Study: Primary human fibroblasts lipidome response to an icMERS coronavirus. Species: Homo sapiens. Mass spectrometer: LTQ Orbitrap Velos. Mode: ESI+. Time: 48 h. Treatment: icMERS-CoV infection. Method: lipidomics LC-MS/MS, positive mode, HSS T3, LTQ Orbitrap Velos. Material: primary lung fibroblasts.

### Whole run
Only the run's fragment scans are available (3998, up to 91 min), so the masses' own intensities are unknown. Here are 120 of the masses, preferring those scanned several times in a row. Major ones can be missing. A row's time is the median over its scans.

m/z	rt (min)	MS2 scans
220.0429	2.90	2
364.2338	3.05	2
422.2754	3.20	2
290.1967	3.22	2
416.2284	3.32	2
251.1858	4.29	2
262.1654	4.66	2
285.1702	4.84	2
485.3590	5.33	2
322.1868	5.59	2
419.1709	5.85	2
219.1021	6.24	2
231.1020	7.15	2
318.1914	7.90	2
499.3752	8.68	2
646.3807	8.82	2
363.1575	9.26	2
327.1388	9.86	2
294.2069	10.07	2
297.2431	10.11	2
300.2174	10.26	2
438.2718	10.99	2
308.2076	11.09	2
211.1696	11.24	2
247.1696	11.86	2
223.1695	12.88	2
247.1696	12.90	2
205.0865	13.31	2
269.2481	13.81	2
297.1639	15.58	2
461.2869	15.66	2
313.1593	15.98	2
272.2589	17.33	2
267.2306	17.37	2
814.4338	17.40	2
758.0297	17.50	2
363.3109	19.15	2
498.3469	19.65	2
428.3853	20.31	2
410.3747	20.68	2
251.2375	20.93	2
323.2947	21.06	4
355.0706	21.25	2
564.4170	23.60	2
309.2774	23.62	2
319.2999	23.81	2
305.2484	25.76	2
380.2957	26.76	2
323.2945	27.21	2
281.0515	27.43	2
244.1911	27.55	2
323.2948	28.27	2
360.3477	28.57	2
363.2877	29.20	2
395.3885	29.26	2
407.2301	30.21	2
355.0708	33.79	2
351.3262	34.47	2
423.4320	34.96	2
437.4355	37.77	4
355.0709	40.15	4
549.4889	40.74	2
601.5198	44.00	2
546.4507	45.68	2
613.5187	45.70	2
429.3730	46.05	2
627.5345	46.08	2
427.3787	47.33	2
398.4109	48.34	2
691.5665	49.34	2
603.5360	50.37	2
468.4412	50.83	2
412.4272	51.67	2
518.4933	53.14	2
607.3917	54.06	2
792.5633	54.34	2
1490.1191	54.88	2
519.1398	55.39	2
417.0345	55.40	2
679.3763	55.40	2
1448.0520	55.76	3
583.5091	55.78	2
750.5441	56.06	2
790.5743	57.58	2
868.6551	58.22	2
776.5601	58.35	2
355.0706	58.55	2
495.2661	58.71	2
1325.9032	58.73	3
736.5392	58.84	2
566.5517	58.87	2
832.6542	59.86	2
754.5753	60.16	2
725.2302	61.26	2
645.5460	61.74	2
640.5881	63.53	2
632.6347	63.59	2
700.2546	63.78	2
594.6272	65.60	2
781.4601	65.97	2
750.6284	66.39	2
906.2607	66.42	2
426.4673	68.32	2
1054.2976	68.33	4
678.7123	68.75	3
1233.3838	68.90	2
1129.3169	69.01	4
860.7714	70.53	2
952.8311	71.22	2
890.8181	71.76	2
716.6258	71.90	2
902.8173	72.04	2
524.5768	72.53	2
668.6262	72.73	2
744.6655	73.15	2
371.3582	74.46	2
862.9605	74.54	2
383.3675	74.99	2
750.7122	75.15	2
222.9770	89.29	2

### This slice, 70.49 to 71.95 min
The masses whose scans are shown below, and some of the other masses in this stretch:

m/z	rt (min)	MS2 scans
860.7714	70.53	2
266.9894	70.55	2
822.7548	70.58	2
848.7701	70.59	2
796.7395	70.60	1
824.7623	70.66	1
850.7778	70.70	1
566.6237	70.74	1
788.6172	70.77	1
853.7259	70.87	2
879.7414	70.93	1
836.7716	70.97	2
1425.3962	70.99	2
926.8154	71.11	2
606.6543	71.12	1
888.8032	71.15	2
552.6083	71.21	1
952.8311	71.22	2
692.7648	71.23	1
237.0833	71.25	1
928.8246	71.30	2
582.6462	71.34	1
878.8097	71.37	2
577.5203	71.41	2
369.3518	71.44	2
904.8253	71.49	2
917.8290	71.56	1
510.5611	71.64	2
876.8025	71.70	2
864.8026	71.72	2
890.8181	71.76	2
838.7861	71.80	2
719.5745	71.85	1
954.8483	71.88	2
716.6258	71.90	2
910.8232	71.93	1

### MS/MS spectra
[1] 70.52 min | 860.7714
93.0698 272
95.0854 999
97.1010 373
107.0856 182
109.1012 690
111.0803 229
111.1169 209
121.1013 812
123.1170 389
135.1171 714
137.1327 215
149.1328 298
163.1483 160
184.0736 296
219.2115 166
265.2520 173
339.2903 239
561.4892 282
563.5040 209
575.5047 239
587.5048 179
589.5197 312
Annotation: [M+NH4]+ of TG 51:3, C54H98O6 (rule-based lipid annotation).
Annotated peaks:
93.0698: C7H9+
95.0854: C7H11+
97.1010: C7H13+
107.0856: C8H11+
109.1012: C8H13+
111.0803: C7H11O+
111.1169: C8H15+
121.1013: C9H13+
123.1170: C9H15+
135.1171: C10H15+
137.1327: C10H17+
149.1328: C11H17+
163.1483: C12H19+
219.2115: C16H27+
265.2520: C18H33O+
339.2903: C21H39O3+
561.4892: C36H65O4+
563.5040: C36H67O4+
575.5047: C37H67O4+
587.5048: C38H67O4+
589.5197: C38H69O4+

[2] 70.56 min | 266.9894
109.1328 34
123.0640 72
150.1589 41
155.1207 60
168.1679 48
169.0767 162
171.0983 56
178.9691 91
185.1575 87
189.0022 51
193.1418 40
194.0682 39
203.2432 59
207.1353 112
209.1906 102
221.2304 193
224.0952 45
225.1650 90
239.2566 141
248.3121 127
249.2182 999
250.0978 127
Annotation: Reads as inorganic or metal-containing ion. This scan alone may not settle the call.

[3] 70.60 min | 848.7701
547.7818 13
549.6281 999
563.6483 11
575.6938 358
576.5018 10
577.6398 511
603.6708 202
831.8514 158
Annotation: Ion formula C53H102NO6+; adduct and structure open. This scan alone may not settle the call.

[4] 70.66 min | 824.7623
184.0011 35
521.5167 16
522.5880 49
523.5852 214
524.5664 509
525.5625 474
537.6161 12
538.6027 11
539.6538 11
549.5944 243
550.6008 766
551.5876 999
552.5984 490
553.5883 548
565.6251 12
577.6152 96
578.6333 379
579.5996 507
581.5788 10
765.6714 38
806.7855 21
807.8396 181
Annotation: Ion formula probably C51H100NO6+. What was isolated is the M+2 isotope of that ion.

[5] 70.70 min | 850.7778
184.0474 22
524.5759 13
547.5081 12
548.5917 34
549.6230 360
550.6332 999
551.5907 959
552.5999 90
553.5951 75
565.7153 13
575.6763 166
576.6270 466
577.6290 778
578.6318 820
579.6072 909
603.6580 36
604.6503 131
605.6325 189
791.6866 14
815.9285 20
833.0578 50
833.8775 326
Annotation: Ion formula probably C53H102NO6+. What was isolated is the M+2 isotope of that ion.

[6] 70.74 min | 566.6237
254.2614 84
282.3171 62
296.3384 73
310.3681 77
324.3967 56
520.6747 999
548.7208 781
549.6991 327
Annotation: Ion formula C38H80NO+; adduct and structure open. This scan alone may not settle the call.

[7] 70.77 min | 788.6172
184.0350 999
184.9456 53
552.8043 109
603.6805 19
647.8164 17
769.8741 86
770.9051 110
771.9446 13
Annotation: Ion formula probably C44H87NO8P+.

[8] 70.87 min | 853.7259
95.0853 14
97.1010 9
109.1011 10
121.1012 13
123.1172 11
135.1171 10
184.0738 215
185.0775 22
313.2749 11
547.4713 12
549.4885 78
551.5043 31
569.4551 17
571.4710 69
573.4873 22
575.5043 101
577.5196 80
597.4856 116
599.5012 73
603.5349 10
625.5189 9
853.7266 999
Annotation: Small ions: 123.1172 C9H15+, 121.1012 C9H13+, 95.0853 C7H11+.

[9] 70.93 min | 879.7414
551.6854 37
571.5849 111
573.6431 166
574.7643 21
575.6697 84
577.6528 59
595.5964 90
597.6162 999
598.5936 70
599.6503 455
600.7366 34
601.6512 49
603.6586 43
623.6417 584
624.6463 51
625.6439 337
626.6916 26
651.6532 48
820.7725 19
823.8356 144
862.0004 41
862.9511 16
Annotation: Ion formula probably C55H100NaO6+.
Annotated peaks:
597.6162: C39H81O3+
599.6503: C43H83+

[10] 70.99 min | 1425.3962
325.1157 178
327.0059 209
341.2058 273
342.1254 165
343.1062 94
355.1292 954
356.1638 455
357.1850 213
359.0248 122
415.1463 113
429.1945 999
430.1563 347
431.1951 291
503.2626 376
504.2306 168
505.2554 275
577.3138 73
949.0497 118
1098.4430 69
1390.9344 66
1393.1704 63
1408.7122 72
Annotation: Reads as siloxane background ion. This scan alone may not settle the call.

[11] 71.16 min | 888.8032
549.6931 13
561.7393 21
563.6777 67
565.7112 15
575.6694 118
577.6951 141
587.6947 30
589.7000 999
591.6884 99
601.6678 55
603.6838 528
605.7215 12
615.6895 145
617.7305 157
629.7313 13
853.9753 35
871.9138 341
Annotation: Ion formula probably C56H106NO6+.

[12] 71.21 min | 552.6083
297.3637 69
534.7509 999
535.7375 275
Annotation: Ion formula probably C37H78NO+.

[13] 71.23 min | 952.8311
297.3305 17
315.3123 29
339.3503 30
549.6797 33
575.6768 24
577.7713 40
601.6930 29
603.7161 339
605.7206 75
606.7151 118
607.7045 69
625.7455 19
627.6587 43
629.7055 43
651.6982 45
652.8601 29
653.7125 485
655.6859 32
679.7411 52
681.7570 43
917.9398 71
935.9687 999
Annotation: Ion formula probably C61H110NO6+. This scan alone may not settle the call. Much of the strong signal is not assigned to this ion.

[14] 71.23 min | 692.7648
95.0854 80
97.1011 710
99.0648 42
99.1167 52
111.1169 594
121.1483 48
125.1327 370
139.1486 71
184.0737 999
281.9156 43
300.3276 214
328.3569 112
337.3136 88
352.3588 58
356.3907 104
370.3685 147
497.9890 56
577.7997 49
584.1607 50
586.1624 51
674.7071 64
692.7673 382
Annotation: Small ions: 139.1486 C10H19+, 125.1327 C9H17+, 111.1169 C8H15+, 99.1167 C7H15+, 97.1011 C7H13+, 95.0854 C7H11+.

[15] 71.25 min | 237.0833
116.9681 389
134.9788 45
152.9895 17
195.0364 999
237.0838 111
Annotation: Reads as inorganic or metal-containing ion.

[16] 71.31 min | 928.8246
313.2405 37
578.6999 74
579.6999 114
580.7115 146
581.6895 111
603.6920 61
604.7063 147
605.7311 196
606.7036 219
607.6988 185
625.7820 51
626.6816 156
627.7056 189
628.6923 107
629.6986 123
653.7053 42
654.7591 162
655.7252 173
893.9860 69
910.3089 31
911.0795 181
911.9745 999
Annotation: Ion formula probably C59H108NO6+. What was isolated is the M+2 isotope of that ion.

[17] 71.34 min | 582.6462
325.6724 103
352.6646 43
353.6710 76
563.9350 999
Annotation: Reads as inorganic or metal-containing ion.

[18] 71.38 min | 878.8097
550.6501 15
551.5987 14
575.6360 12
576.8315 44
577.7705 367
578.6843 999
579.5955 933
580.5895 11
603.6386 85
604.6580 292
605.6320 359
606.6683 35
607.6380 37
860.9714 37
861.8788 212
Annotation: Ion formula probably C55H106NO6+. What was isolated is the M+2 isotope of that ion.

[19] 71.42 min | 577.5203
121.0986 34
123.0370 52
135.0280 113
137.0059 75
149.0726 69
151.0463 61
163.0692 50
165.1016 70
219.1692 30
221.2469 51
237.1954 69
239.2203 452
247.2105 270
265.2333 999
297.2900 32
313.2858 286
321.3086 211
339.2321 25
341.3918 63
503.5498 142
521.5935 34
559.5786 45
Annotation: Ion formula C37H69O4+; adduct and structure open. This scan alone may not settle the call. Much of the strong signal is not assigned to this ion.

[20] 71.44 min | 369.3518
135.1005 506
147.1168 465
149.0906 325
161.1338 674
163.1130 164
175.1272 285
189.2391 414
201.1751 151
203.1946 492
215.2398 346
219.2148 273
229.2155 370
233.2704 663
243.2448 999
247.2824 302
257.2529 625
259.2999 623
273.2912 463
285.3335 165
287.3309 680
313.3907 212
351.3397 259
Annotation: Ion formula C27H45+; adduct and structure open. This scan alone may not settle the call. Much of the strong signal is not assigned to this ion.

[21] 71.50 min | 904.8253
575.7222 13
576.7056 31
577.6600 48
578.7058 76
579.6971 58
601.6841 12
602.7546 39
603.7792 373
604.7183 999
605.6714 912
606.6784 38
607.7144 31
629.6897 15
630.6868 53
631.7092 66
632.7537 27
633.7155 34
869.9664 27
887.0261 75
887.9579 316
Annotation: Ion formula C57H108NO6+; adduct and structure open. What was isolated is the M+2 isotope of that ion.

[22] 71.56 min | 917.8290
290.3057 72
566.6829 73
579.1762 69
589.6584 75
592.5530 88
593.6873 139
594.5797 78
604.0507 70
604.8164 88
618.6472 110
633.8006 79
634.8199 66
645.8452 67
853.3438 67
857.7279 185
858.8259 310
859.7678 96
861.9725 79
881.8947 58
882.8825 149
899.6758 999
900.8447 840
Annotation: Ion formula probably C57H109N2O6+. This ion alone may not settle the call. Much of the strong signal is not assigned to this ion.

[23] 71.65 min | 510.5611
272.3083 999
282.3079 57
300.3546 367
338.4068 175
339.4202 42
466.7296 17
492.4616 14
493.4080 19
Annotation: Ion formula C34H72NO+; adduct and structure open. This scan alone may not settle the call. Much of the strong signal is not assigned to this ion.

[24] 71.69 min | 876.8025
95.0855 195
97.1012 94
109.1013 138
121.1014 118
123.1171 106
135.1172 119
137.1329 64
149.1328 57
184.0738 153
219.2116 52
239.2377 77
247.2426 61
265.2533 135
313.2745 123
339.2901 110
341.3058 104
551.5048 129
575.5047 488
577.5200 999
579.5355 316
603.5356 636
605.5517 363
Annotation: Lipid: TG 52:2 (C55H102O6, [M+NH4]+).
Annotated peaks:
95.0855: C7H11+
97.1012: C7H13+
109.1013: C8H13+
121.1014: C9H13+
123.1171: C9H15+
135.1172: C10H15+
137.1329: C10H17+
149.1328: C11H17+
219.2116: C16H27+
239.2377: C16H31O+
247.2426: C18H31+
265.2533: C18H33O+
313.2745: C19H37O3+
339.2901: C21H39O3+
341.3058: C21H41O3+
551.5048: C35H67O4+
575.5047: C37H67O4+
577.5200: C37H69O4+
579.5355: C37H71O4+
603.5356: C39H71O4+
605.5517: C39H73O4+

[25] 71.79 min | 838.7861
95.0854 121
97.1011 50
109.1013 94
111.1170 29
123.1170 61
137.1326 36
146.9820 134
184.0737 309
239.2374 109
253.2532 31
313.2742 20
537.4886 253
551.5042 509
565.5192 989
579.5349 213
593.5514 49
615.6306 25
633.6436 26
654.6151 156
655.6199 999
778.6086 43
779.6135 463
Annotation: Level 3: TG 49:0 | C52H100O6 | [M+NH4]+.
Annotated peaks:
95.0854: C7H11+
97.1011: C7H13+
109.1013: C8H13+
123.1170: C9H15+
239.2374: C16H31O+
537.4886: C34H65O4+
551.5042: C35H67O4+
565.5192: C36H69O4+
579.5349: C37H71O4+
593.5514: C38H73O4+

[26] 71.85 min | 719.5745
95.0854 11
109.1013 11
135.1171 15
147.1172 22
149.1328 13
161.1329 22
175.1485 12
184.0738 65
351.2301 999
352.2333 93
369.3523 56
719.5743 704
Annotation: Likely the lipid CE 22:6 (C49H76O2, [M+Na]+).
Annotated peaks:
351.2301: C22H32NaO2+
369.3523: C27H45+
719.5743: C49H76NaO2+ (precursor)

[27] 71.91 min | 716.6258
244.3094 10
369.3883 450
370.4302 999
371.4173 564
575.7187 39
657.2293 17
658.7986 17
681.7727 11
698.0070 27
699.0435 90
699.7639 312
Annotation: Ion formula probably C49H80NO2+. What was isolated is the M+2 isotope of that ion.

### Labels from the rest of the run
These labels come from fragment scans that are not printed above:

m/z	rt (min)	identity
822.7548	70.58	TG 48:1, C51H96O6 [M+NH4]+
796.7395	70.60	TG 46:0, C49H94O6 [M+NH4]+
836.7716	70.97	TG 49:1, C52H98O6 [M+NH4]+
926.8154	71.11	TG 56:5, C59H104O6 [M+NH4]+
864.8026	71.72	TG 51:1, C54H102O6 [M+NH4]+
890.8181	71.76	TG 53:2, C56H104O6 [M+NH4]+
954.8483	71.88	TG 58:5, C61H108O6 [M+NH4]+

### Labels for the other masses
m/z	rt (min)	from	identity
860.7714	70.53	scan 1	TG 51:3, C54H98O6 [M+NH4]+
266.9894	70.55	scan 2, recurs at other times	probably an inorganic or metal-containing ion (perhaps background, or a peak's tail)
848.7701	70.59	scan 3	probably C53H102NO6+
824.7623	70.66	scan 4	perhaps an isotope peak of C51H100NO6+
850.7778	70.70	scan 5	perhaps an isotope peak of C53H102NO6+
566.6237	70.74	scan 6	probably C38H80NO+
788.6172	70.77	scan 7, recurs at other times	tentatively C44H87NO8P+ (perhaps background, or a peak's tail)
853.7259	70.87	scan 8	no label
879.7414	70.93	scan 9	tentatively C55H100NaO6+
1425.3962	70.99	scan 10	probably a siloxane background ion
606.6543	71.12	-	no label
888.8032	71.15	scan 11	tentatively C56H106NO6+
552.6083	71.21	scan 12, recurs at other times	tentatively C37H78NO+ (perhaps background, or a peak's tail)
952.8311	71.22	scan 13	tentatively C61H110NO6+ (the spectrum may be mixed)
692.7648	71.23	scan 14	no label
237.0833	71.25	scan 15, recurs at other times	probably an inorganic or metal-containing ion (perhaps background, or a peak's tail)
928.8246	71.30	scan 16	perhaps an isotope peak of C59H108NO6+
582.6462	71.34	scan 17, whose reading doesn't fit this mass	no label
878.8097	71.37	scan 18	perhaps an isotope peak of C55H106NO6+
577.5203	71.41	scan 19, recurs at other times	probably C37H69O4+ (the spectrum may be mixed) (perhaps background, or a peak's tail)
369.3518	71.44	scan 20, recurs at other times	probably C27H45+ (the spectrum may be mixed) (perhaps background, or a peak's tail)
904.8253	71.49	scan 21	perhaps an isotope peak of C57H108NO6+
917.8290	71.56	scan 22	tentatively C57H109N2O6+ (the spectrum may be mixed)
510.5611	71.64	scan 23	probably C34H72NO+ (the spectrum may be mixed)
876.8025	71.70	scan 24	TG 52:2, C55H102O6 [M+NH4]+
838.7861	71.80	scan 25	TG 49:0, C52H100O6 [M+NH4]+
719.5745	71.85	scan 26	likely CE 22:6, C49H76O2 [M+Na]+
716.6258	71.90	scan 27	perhaps an isotope peak of C49H80NO2+
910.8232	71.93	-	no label